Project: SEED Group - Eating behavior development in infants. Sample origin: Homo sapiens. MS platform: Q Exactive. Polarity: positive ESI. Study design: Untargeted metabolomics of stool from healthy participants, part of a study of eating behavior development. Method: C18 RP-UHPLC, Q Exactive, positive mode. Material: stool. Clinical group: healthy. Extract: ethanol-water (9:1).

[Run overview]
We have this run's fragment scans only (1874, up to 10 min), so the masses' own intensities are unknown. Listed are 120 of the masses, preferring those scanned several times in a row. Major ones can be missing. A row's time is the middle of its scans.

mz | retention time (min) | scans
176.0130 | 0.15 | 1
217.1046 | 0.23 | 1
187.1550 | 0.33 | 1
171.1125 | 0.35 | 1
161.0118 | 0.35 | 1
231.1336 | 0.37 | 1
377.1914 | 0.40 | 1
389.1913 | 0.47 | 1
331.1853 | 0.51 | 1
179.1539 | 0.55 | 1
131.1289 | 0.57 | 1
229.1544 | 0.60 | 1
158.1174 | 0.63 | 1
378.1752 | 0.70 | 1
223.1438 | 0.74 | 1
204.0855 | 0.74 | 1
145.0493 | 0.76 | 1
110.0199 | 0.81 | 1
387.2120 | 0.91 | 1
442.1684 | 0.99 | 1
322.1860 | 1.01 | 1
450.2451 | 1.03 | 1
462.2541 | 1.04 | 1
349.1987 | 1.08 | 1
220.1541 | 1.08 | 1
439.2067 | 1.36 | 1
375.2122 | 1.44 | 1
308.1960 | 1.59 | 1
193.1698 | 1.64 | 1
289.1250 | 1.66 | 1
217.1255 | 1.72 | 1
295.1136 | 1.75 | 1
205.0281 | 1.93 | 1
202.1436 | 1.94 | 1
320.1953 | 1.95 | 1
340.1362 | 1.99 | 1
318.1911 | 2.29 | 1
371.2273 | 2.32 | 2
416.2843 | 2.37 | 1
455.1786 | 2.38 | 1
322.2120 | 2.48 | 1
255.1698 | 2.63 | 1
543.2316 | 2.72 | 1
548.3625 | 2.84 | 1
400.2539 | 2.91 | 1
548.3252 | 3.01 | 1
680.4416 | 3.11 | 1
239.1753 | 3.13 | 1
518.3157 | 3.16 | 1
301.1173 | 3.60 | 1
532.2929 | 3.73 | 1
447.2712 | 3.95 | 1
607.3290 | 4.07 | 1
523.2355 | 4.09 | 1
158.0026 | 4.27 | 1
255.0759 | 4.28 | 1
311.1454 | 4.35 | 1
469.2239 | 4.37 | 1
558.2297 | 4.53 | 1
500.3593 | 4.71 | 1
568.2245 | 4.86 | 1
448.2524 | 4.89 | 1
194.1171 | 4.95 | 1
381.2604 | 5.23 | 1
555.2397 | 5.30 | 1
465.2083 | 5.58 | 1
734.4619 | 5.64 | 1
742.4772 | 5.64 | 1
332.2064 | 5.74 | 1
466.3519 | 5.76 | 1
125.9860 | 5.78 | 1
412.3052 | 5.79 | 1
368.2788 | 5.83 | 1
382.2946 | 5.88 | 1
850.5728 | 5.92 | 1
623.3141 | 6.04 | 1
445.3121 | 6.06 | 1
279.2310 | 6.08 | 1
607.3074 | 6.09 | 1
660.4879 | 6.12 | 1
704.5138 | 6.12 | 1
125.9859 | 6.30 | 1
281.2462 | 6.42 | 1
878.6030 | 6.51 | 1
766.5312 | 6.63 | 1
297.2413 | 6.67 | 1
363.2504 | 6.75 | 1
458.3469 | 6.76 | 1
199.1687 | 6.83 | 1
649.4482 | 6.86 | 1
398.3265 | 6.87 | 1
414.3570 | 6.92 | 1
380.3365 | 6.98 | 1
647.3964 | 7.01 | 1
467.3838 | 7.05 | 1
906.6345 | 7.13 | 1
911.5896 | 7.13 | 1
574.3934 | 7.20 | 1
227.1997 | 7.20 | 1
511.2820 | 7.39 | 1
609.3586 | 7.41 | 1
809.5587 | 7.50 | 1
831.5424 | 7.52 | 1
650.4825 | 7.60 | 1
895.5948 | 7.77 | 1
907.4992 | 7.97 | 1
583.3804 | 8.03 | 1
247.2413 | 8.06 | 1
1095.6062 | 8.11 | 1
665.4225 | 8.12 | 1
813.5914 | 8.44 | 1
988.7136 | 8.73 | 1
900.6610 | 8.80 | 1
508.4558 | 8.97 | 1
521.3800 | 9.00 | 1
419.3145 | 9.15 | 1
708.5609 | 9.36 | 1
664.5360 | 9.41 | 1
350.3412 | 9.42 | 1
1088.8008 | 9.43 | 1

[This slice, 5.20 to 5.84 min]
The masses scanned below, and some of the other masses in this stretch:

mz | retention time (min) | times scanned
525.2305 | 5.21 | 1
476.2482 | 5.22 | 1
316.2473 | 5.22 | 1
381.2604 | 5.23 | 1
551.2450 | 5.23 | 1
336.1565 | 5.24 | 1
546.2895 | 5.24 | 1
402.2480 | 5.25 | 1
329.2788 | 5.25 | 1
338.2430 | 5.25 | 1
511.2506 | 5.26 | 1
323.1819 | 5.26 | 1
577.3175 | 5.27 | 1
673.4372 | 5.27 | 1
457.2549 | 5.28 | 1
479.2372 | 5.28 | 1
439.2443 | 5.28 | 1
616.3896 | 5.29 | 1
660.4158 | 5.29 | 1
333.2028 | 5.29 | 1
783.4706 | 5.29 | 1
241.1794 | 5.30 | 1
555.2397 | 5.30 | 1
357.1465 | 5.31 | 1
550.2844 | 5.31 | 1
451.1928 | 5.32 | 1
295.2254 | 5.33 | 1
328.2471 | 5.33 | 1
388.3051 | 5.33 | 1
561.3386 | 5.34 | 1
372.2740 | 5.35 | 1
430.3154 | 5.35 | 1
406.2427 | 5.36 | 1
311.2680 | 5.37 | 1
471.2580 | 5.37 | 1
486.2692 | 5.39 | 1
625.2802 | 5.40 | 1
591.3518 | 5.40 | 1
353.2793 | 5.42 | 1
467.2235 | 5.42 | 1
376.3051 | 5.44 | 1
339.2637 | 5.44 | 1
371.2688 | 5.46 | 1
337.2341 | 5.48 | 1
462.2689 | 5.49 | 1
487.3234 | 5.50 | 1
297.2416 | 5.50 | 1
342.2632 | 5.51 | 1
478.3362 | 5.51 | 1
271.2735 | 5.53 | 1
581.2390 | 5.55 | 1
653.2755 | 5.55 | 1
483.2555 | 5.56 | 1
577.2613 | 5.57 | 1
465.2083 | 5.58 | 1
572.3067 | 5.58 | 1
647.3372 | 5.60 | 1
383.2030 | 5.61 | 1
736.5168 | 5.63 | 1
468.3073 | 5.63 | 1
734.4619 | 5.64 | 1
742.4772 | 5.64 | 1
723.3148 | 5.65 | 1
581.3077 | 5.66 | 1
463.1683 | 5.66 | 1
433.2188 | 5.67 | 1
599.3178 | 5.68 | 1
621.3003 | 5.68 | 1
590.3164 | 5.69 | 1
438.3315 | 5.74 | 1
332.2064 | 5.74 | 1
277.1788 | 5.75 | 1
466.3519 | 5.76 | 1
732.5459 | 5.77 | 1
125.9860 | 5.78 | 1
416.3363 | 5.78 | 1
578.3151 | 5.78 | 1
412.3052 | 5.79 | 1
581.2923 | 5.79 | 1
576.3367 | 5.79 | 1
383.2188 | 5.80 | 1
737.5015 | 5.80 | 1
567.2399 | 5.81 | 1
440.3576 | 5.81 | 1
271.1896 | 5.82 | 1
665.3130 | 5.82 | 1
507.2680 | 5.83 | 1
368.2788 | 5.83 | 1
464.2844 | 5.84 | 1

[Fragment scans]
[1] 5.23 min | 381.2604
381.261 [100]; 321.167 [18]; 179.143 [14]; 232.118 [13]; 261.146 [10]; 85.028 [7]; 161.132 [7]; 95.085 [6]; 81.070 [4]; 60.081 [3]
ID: Ion formula probably C20H38NaO5+. Another ion of the same compound would help confirm this.
Annotated peaks: 381.261: C20H38NaO5+ (precursor); 179.143: C12H19O+; 161.132: C12H17+; 95.085: C7H11+; 85.028: C4H5O2+; 81.070: C6H9+

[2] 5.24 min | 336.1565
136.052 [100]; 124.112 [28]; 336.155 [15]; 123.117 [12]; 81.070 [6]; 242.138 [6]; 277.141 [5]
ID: Ion formula probably C15H27ClNO5+.
Chance of each structure for C15H26ClNO5 [M+H]+: CC1(C)CC(OC(=O)CCC(=O)O)CC(C)(C)N1OCCCl (in silico), p=0.15; none of these, p=0.85
Annotated peaks: 336.155: C15H27ClNO5+ (precursor); 242.138: C12H20NO4+; 136.052: C5H11ClNO+; 124.112: C8H14N+; 123.117: C9H15+; 81.070: C6H9+

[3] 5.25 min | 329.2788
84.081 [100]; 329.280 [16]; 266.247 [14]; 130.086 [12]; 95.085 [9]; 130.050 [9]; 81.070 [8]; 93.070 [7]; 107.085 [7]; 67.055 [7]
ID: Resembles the [M+H]+ spectrum of FA 18:4 amide of lysine (m/z 405.3112); the precursor differs by -C6H4. Ion C18H37N2O3+, neutral C18H36N2O3. The formula is firmer than the structure.
Annotated peaks: 329.280: C18H37N2O3+ (precursor); 266.247: C17H32NO+; 130.086: C6H12NO2+; 107.085: C8H11+; 95.085: C7H11+; 93.070: C7H9+; 84.081: C5H10N+; 81.070: C6H9+; 67.055: C5H7+

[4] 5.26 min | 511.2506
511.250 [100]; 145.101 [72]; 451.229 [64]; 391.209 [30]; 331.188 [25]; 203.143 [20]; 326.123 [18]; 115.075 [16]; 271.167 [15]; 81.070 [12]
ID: [M+Na]+ of C24H40O10; a weak lead is (4,6,8,10-tetraacetyloxy-7-propylundecan-2-yl) acetate, CCCC(C(CC(C)OC(C)=O)OC(C)=O)C(CC(CC(C)OC(C)=O)OC(C)=O)OC(C)=O or something close to it.
Chance of each structure for C24H40O10 [M+Na]+: (4,6,8,10-tetraacetyloxy-7-propylundecan-2-yl) acetate, CCCC(C(CC(C)OC(C)=O)OC(C)=O)C(CC(CC(C)OC(C)=O)OC(C)=O)OC(C)=O, p=0.11; none of these, p=0.89
Annotated peaks: 511.250: C24H40NaO10+ (precursor); 451.229: C22H36NaO8+; 331.188: C18H28NaO4+; 271.167: C16H24NaO2+; 203.143: C14H19O+; 145.101: C11H13+; 115.075: C6H11O2+; 81.070: C6H9+

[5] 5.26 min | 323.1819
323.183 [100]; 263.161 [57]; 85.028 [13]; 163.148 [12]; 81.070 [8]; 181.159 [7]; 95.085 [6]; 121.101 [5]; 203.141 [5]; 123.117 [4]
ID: C16H28NaO5+; most likely C16H28O5 as [M+Na]+. No structure assigned.
Annotated peaks: 323.183: C16H28NaO5+ (precursor); 263.161: C14H24NaO3+; 203.141: C12H20NaO+; 181.159: C12H21O+; 163.148: C12H19+; 123.117: C9H15+; 121.101: C9H13+; 95.085: C7H11+; 85.028: C4H5O2+; 81.070: C6H9+

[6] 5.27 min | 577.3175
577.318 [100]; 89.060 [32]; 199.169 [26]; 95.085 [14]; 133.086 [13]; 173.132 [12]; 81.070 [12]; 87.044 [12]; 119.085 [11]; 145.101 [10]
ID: Small ions: 173.132 C13H17+, 145.101 C11H13+, 119.085 C9H11+, 95.085 C7H11+, 89.060 C4H9O2+, 87.044 C4H7O2+, 81.070 C6H9+. Possible markers: 89.060 (polyethylene glycol unit).

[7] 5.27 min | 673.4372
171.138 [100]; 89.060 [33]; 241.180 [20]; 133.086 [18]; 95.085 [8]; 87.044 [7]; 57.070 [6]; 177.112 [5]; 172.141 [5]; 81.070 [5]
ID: Tentatively CCCCCCCC(=O)OCCOCCOCCOCCOCCOCCOCCOCCOCCOCCOCCOCCO (C32H64O14, [M+H]+). Class: Fatty Acyls.
Chance of each structure for C32H64O14 [M+H]+: CCCCCCCC(=O)OCCOCCOCCOCCOCCOCCOCCOCCOCCOCCOCCOCCO, p=0.63; CCCCC(CC)C(=O)OCCOCCOCCOCCOCCOCCOCCOCCOCCOCCOCCOCCO, p=0.08; none of these, p=0.29
Annotated peaks: 241.180: C14H25O3+; 177.112: C8H17O4+; 171.138: C10H19O2+; 95.085: C7H11+; 89.060: C4H9O2+; 87.044: C4H7O2+; 81.070: C6H9+; 57.070: C4H9+

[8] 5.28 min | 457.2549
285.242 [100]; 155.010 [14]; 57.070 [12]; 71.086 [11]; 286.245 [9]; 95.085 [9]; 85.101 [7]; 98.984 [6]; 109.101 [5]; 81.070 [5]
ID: A weak lead: LPG 14:0, C20H41O9P, [M+H]+.
Annotated peaks: 285.242: C17H33O3+; 155.010: C3H8O5P+; 109.101: C8H13+; 98.984: H4O4P+; 95.085: C7H11+; 85.101: C6H13+; 81.070: C6H9+; 71.086: C5H11+; 57.070: C4H9+

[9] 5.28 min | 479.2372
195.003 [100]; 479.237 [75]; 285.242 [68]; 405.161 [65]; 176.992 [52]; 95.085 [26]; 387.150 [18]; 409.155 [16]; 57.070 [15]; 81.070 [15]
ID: Comes out with scan 8, and together they fit one molecule, C20H41O9P, as [M+H]+ there and [M+Na]+ here. So this ion is probably C20H41NaO9P+.
Annotated peaks: 479.237: C20H41NaO9P+ (precursor); 285.242: C17H33O3+; 195.003: C3H9NaO6P+; 176.992: C3H7NaO5P+; 95.085: C7H11+; 81.070: C6H9+; 57.070: C4H9+

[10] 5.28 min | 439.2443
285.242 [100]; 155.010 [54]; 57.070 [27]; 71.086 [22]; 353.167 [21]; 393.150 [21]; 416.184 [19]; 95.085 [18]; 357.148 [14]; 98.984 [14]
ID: A weak lead: LPG 14:0, C20H41O9P, [M+H-H2O]+.
Annotated peaks: 285.242: C17H33O3+; 155.010: C3H8O5P+; 98.984: H4O4P+; 95.085: C7H11+; 71.086: C5H11+; 57.070: C4H9+

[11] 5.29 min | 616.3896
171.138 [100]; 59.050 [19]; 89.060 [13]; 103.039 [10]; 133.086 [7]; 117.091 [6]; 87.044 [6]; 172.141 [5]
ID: Likely CCCCCCCC(=O)OCCOCCOCCOCCOCCOCCOCCOCCOCCOCC(=O)O (C28H54O13, [M+NH4]+). Class: Carboxylic acids and derivatives.
Chance of each structure for C28H54O13 [M+NH4]+: CCCCCCCC(=O)OCCOCCOCCOCCOCCOCCOCCOCCOCCOCC(=O)O, p=0.74; CCCCC(CC)C(=O)OCCOCCOCCOCCOCCOCCOCCOCCOCCOCC(=O)O, p=0.04; none of these, p=0.22
Annotated peaks: 171.138: C10H19O2+; 117.091: C6H13O2+; 103.039: C4H7O3+; 89.060: C4H9O2+; 87.044: C4H7O2+; 59.050: C3H7O+

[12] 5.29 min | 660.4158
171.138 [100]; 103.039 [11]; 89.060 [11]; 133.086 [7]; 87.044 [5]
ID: Likely CCCCCCCC(=O)OCCOCCOCCOCCOCCOCCOCCOCCOCCOCCOCC(=O)O (C30H58O14, [M+NH4]+). Class: Carboxylic acids and derivatives.
Chance of each structure for C30H58O14 [M+NH4]+: CCCCCCCC(=O)OCCOCCOCCOCCOCCOCCOCCOCCOCCOCCOCC(=O)O, p=0.72; none of these, p=0.28
Annotated peaks: 171.138: C10H19O2+; 103.039: C4H7O3+; 89.060: C4H9O2+; 87.044: C4H7O2+

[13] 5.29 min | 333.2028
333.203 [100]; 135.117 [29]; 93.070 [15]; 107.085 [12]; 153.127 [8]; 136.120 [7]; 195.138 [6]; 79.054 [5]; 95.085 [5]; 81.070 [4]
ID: Ion formula probably C18H30NaO4+.
Annotated peaks: 333.203: C18H30NaO4+ (precursor); 195.138: C12H19O2+; 153.127: C10H17O+; 135.117: C10H15+; 107.085: C8H11+; 95.085: C7H11+; 93.070: C7H9+; 81.070: C6H9+; 79.054: C6H7+

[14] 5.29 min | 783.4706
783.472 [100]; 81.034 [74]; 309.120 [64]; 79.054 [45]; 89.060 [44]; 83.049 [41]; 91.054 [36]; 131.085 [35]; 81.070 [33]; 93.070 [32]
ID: Tentatively CCCCCCCC(=O)OCCOCCOCCOCCOCCOCCOCCOCCOCCOCCOCCOCCOCCOCCO (C36H72O16, [M+Na]+). Another ion of the same compound would help confirm this.
Annotated peaks: 783.472: C36H72NaO16+ (precursor); 131.085: C10H11+; 93.070: C7H9+; 91.054: C7H7+; 89.060: C4H9O2+; 83.049: C5H7O+; 81.070: C6H9+; 81.034: C5H5O+; 79.054: C6H7+

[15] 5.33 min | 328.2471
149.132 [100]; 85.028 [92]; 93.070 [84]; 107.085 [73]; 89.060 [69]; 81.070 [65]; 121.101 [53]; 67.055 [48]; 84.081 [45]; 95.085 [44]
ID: Ion formula probably C18H34NO4+. This scan alone may not settle the call.
Annotated peaks: 149.132: C11H17+; 121.101: C9H13+; 107.085: C8H11+; 95.085: C7H11+; 93.070: C7H9+; 85.028: C4H5O2+; 81.070: C6H9+; 67.055: C5H7+

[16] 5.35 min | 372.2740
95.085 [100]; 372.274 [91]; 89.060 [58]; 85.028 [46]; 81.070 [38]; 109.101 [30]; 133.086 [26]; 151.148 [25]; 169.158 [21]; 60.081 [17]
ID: acylcarnitine; CAR 13:1;O; C20H37NO5; [M+H]+.
Annotated peaks: 372.274: C20H38NO5+ (precursor); 169.158: C11H21O+; 151.148: C11H19+; 109.101: C8H13+; 95.085: C7H11+; 85.028: C4H5O2+; 81.070: C6H9+; 60.081: C3H10N+

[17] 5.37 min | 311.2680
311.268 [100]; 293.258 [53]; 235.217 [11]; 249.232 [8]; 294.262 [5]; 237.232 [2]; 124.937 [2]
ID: C18H35N2O2+; most likely C18H34N2O2 as [M+H]+. No structure assigned.
Annotated peaks: 311.268: C18H35N2O2+ (precursor); 293.258: C18H33N2O+; 249.232: C16H29N2+; 237.232: C15H29N2+; 235.217: C15H27N2+

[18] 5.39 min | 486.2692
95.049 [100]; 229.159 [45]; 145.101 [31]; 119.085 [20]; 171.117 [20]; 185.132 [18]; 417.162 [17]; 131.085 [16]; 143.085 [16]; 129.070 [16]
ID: C24H40NO9+; most likely C24H36O9 as [M+NH4]+. No structure assigned.
Annotated peaks: 229.159: C16H21O+; 185.132: C14H17+; 171.117: C13H15+; 145.101: C11H13+; 143.085: C11H11+; 131.085: C10H11+; 129.070: C10H9+; 119.085: C9H11+; 95.049: C6H7O+

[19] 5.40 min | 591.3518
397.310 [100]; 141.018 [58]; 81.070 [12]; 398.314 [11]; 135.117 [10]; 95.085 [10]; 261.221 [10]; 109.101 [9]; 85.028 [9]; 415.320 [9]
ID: C33H51O9+; most likely C33H50O9 as [M+H]+. No structure assigned.
Annotated peaks: 415.320: C27H43O3+; 397.310: C27H41O2+; 261.221: C18H29O+; 141.018: C6H5O4+; 135.117: C10H15+; 109.101: C8H13+; 95.085: C7H11+; 85.028: C4H5O2+; 81.070: C6H9+

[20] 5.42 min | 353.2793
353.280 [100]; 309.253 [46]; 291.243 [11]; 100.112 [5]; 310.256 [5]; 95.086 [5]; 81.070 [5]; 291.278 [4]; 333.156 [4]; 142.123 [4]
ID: Ion formula probably C20H37N2O3+.
Annotated peaks: 353.280: C20H37N2O3+ (precursor); 309.253: C18H33N2O2+; 291.278: C19H35N2+; 291.243: C18H31N2O+; 142.123: C8H16NO+; 100.112: C6H14N+; 95.086: C7H11+; 81.070: C6H9+

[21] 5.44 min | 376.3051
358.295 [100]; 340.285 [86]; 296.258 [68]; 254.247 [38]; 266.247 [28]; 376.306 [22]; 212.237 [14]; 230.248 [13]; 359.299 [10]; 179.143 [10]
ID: C20H42NO5+; most likely C20H41NO5 as [M+H]+. No structure assigned.
Annotated peaks: 376.306: C20H42NO5+ (precursor); 358.295: C20H40NO4+; 340.285: C20H38NO3+; 296.258: C18H34NO2+; 266.247: C17H32NO+; 254.247: C16H32NO+; 230.248: C14H32NO+; 212.237: C14H30N+; 179.143: C12H19O+

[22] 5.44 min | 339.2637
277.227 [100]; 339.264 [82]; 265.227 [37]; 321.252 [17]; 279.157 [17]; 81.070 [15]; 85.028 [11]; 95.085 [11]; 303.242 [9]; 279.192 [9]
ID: C19H35N2O3+; most likely C19H34N2O3 as [M+H]+. No structure assigned.
Annotated peaks: 339.264: C19H35N2O3+ (precursor); 321.252: C19H33N2O2+; 303.242: C19H31N2O+; 277.227: C17H29N2O+; 265.227: C16H29N2O+; 95.085: C7H11+; 85.028: C4H5O2+; 81.070: C6H9+

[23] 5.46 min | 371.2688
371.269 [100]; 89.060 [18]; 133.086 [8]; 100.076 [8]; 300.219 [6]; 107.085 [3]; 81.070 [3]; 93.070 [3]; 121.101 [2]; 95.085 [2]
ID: Small ions: 121.101 C9H13+, 107.085 C8H11+, 95.085 C7H11+, 93.070 C7H9+, 89.060 C4H9O2+, 81.070 C6H9+. Possible markers: 89.060 (polyethylene glycol unit).

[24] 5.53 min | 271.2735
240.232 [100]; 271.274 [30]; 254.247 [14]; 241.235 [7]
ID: [M+H]+ of C16H34N2O; a weak lead is N-[3-(methylamino)propyl]dodecanamide, CCCCCCCCCCCC(=O)NCCCNC or something close to it.
Annotated peaks: 271.274: C16H35N2O+ (precursor); 254.247: C16H32NO+; 240.232: C15H30NO+

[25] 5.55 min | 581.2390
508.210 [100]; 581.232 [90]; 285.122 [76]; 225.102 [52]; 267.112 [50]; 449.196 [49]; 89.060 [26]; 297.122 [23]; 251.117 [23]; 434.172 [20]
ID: Losses from the precursor: C5H8O4 to 449.196. Small ions: 89.060 C4H9O2+. Possible markers: 89.060 (polyethylene glycol unit).

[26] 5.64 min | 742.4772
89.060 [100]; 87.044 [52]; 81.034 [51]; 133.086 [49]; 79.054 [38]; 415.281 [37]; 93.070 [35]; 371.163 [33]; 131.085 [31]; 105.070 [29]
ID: Small ions: 131.085 C10H11+, 105.070 C8H9+, 93.070 C7H9+, 89.060 C4H9O2+, 87.044 C4H7O2+, 79.054 C6H7+. Possible markers: 89.060 (polyethylene glycol unit).

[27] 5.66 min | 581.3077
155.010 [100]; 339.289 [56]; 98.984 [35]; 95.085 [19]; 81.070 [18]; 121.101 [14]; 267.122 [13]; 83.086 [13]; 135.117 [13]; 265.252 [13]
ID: A weak lead: LPI 18:1, C27H51O12P, [M+H-H2O]+.
Annotated peaks: 339.289: C21H39O3+; 267.122: C14H19O5+; 265.252: C18H33O+; 155.010: C3H8O5P+; 135.117: C10H15+; 121.101: C9H13+; 98.984: H4O4P+; 95.085: C7H11+; 83.086: C6H11+; 81.070: C6H9+

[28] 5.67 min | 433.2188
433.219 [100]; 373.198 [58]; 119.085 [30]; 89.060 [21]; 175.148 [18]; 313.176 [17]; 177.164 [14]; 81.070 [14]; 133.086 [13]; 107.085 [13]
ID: C22H34NaO7+; most likely C22H34O7 as [M+Na]+. No structure assigned.
Annotated peaks: 433.219: C22H34NaO7+ (precursor); 373.198: C20H30NaO5+; 313.176: C18H26NaO3+; 177.164: C13H21+; 175.148: C13H19+; 119.085: C9H11+; 107.085: C8H11+; 89.060: C4H9O2+; 81.070: C6H9+

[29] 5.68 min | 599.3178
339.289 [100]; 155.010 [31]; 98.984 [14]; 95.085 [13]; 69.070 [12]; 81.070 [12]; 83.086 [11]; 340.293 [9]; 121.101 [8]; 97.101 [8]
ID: Comes out with scan 27, and the two masses fit one molecule, C27H51O12P, as [M+H-H2O]+ there and [M+H]+ here. Lipid LPI 18:1 (C27H51O12P, [M+H]+); chains and positions are not fixed.
Annotated peaks: 339.289: C21H39O3+; 155.010: C3H8O5P+; 121.101: C9H13+; 98.984: H4O4P+; 97.101: C7H13+; 95.085: C7H11+; 83.086: C6H11+; 81.070: C6H9+; 69.070: C5H9+

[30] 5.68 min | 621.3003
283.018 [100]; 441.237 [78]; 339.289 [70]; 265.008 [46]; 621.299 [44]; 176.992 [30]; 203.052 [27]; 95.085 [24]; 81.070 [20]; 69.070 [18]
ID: Comes out with scan 29, and the two masses fit one molecule, C27H51O12P, as [M+H]+ there and [M+Na]+ here. The ion is then C27H51NaO12P+.
Annotated peaks: 621.299: C27H51NaO12P+ (precursor); 441.237: C21H39NaO6P+; 339.289: C21H39O3+; 283.018: C6H13NaO9P+; 265.008: C6H11NaO8P+; 203.052: C6H12NaO6+; 176.992: C3H7NaO5P+; 95.085: C7H11+; 81.070: C6H9+; 69.070: C5H9+

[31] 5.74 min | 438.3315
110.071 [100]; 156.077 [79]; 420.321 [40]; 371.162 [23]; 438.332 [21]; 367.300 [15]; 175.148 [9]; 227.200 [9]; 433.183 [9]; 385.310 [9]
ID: C24H44N3O4+; most likely C24H43N3O4 as [M+H]+. No structure assigned.
Annotated peaks: 438.332: C24H44N3O4+ (precursor); 420.321: C24H42N3O3+; 367.300: C24H37N3+•; 227.200: C14H27O2+; 175.148: C13H19+; 156.077: C6H10N3O2+; 110.071: C5H8N3+

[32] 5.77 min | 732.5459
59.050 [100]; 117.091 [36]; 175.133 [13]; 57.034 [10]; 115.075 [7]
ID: C36H74O13, seen as [M+NH4]+; assigned to PPG (12), CC(O)COC(C)COC(C)COC(C)COC(C)COC(C)COC(C)COC(C)COC(C)COC(C)COC(C)COC(C)CO. Class: Organooxygen compounds.
Chance of each structure for C36H74O13 [M+NH4]+: PPG (12), CC(O)COC(C)COC(C)COC(C)COC(C)COC(C)COC(C)COC(C)COC(C)COC(C)COC(C)COC(C)CO, p=0.95; none of these, p=0.05
Annotated peaks: 175.133: C9H19O3+; 117.091: C6H13O2+; 115.075: C6H11O2+; 59.050: C3H7O+; 57.034: C3H5O+

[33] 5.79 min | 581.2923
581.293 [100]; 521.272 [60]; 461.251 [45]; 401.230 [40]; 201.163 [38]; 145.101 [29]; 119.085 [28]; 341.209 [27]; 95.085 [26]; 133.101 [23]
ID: C28H46NaO11+; most likely C28H46O11 as [M+Na]+. No structure assigned. Another ion of the same compound would help confirm this.
Annotated peaks: 581.293: C28H46NaO11+ (precursor); 521.272: C26H42NaO9+; 401.230: C22H34NaO5+; 341.209: C20H30NaO3+; 201.163: C15H21+; 145.101: C11H13+; 119.085: C9H11+; 95.085: C7H11+

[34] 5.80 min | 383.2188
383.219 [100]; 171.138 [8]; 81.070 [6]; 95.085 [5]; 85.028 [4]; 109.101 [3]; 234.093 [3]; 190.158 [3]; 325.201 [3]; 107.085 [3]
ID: Small ions: 109.101 C8H13+, 107.085 C8H11+, 95.085 C7H11+, 85.028 C4H5O2+, 81.070 C6H9+.

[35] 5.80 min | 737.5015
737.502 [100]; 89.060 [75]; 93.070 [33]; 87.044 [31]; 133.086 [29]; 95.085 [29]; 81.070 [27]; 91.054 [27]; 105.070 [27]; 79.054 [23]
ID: Comes out with scan 32, and the two masses fit one molecule, C36H74O13, as [M+NH4]+ there and [M+Na]+ here. Likely PPG (12), CC(O)COC(C)COC(C)COC(C)COC(C)COC(C)COC(C)COC(C)COC(C)COC(C)COC(C)COC(C)CO (C36H74O13, [M+Na]+). Class: Organooxygen compounds. Another ion of the same compound would help confirm this.
Annotated peaks: 737.502: C36H74NaO13+ (precursor); 105.070: C8H9+; 95.085: C7H11+; 93.070: C7H9+; 91.054: C7H7+; 89.060: C4H9O2+; 87.044: C4H7O2+; 81.070: C6H9+; 79.054: C6H7+

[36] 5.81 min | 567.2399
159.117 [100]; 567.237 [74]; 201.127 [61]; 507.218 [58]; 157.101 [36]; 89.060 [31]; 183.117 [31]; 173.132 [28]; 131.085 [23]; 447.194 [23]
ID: Tentative formulas, best first: C23H39N2O14+ 0.25. Losses from the precursor: C2H4O2 to 507.218. Small ions: 173.132 C13H17+, 159.117 C12H15+, 157.101 C12H13+, 131.085 C10H11+, 89.060 C4H9O2+. Possible markers: 89.060 (polyethylene glycol unit).

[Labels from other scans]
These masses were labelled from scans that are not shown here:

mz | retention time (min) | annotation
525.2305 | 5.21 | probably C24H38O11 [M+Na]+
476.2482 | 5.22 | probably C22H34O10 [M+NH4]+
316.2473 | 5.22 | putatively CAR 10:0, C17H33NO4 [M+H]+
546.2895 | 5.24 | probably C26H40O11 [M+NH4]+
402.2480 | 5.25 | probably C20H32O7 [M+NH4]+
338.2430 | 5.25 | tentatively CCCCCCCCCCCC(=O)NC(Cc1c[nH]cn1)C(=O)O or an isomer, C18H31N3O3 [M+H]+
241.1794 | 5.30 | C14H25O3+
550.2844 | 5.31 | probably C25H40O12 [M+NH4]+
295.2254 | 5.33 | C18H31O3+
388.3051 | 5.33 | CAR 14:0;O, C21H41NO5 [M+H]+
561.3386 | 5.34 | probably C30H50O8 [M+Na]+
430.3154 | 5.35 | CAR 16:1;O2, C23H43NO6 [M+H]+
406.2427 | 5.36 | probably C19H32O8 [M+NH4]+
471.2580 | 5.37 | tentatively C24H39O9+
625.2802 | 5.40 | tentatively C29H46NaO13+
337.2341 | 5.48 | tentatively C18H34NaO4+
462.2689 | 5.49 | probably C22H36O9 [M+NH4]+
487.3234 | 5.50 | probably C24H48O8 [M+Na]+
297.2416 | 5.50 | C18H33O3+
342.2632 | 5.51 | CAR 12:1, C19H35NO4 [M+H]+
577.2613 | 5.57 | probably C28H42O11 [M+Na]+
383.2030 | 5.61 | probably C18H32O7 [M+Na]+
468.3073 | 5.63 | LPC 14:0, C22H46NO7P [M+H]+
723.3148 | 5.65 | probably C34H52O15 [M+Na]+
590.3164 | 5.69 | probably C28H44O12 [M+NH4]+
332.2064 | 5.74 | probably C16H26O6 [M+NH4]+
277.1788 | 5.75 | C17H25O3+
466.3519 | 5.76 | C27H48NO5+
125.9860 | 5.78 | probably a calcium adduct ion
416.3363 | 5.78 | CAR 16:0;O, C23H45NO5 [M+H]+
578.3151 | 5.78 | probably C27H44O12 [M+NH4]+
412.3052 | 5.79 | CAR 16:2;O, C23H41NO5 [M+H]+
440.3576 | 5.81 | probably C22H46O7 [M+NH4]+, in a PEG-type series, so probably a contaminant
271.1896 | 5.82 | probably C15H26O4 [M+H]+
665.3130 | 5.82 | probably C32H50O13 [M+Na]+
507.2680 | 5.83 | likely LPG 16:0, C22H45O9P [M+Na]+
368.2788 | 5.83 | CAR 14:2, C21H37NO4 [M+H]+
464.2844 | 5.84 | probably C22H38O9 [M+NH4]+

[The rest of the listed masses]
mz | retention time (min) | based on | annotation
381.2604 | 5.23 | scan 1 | tentatively C20H38NaO5+
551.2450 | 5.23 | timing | probably [M+Na]+ of the molecule that gives 546.2895 (C26H40O11)
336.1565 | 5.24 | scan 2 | tentatively C15H27ClNO5+
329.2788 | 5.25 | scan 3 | probably C18H36N2O3 [M+H]+
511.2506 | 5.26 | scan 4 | tentatively (4,6,8,10-tetraacetyloxy-7-propylundecan-2-yl) acetate or an isomer, C24H40O10 [M+Na]+
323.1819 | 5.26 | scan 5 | probably C16H28O5 [M+Na]+
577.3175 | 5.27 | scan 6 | unknown
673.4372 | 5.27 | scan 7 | tentatively CCCCCCCC(=O)OCCOCCOCCOCCOCCOCCOCCOCCOCCOCCOCCOCCO, C32H64O14 [M+H]+, usually a lab contaminant
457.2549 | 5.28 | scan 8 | tentatively LPG 14:0, C20H41O9P [M+H]+
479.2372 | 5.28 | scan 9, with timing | probably [M+Na]+ of the molecule that gives 457.2549 (tentatively LPG 14:0)
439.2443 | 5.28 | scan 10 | tentatively LPG 14:0, C20H41O9P [M+H-H2O]+
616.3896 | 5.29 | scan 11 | likely CCCCCCCC(=O)OCCOCCOCCOCCOCCOCCOCCOCCOCCOCC(=O)O, C28H54O13 [M+NH4]+, usually a lab contaminant
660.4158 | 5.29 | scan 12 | likely CCCCCCCC(=O)OCCOCCOCCOCCOCCOCCOCCOCCOCCOCCOCC(=O)O, C30H58O14 [M+NH4]+, usually a lab contaminant
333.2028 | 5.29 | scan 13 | tentatively C18H30NaO4+
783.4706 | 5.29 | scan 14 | tentatively CCCCCCCC(=O)OCCOCCOCCOCCOCCOCCOCCOCCOCCOCCOCCOCCOCCOCCO, C36H72O16 [M+Na]+, usually a lab contaminant
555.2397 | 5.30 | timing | probably [M+Na]+ of the molecule that gives 550.2844 (C25H40O12)
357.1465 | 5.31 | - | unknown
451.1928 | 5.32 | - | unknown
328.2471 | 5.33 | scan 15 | tentatively C18H34NO4+
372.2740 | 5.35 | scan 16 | CAR 13:1;O, C20H37NO5 [M+H]+
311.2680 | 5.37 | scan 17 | probably C18H34N2O2 [M+H]+
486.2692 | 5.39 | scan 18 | probably C24H36O9 [M+NH4]+
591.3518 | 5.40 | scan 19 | probably C33H50O9 [M+H]+
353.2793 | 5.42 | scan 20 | tentatively C20H37N2O3+
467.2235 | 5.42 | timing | probably [M+Na]+ of the molecule that gives 462.2689 (C22H36O9)
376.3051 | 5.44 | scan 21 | probably C20H41NO5 [M+H]+
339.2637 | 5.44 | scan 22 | probably C19H34N2O3 [M+H]+
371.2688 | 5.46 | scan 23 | unknown
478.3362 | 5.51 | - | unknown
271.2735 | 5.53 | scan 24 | tentatively N-[3-(methylamino)propyl]dodecanamide or an isomer, C16H34N2O [M+H]+, usually a lab contaminant
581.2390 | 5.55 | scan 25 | unknown
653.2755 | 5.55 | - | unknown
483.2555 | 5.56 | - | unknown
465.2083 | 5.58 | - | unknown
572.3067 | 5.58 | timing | probably [M+NH4]+ of the molecule that gives 577.2613 (C28H42O11)
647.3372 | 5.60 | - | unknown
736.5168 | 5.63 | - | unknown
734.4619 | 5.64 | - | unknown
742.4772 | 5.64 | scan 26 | unknown
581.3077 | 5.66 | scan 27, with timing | probably [M+H-H2O]+ of the molecule that gives 599.3178 (LPI 18:1)
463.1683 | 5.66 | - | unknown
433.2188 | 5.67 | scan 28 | probably C22H34O7 [M+Na]+
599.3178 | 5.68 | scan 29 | LPI 18:1, C27H51O12P [M+H]+
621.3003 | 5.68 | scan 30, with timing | probably [M+Na]+ of the molecule that gives 599.3178 (LPI 18:1)
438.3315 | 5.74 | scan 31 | probably C24H43N3O4 [M+H]+
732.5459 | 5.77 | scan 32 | PPG (12), C36H74O13 [M+NH4]+, usually a lab contaminant
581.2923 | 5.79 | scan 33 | probably C28H46O11 [M+Na]+
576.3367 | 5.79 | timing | probably [M+NH4]+ of the molecule that gives 581.2923 (C28H46O11)
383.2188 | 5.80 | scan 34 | unknown
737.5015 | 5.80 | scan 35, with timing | probably [M+Na]+ of the molecule that gives 732.5459 (PPG (12)), usually a lab contaminant
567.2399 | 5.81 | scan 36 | unknown

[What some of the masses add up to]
- At 5.24 min, 2 masses probably come from one molecule, C26H40O11: 546.2895 [M+NH4]+ and 551.2450 [M+Na]+.
- At 5.28 min, 2 masses probably come from one molecule, tentatively LPG 14:0 (C20H41O9P): 457.2549 [M+H]+ and 479.2372 [M+Na]+.
- At 5.31 min, 2 masses probably come from one molecule, C25H40O12: 550.2844 [M+NH4]+ and 555.2397 [M+Na]+.
- At 5.49 min, 2 masses probably come from one molecule, C22H36O9: 462.2689 [M+NH4]+ and 467.2235 [M+Na]+.
- At 5.57 min, 2 masses probably come from one molecule, C28H42O11: 577.2613 [M+Na]+ and 572.3067 [M+NH4]+.
- At 5.68 min, 3 masses probably come from one molecule, LPI 18:1 (C27H51O12P): 599.3178 [M+H]+, 621.3003 [M+Na]+ and 581.3077 [M+H-H2O]+.
- At 5.77 min, 2 masses probably come from one molecule, PPG (12) (C36H74O13), usually a lab contaminant: 732.5459 [M+NH4]+ and 737.5015 [M+Na]+.
- At 5.79 min, 2 masses probably come from one molecule, C28H46O11: 581.2923 [M+Na]+ and 576.3367 [M+NH4]+.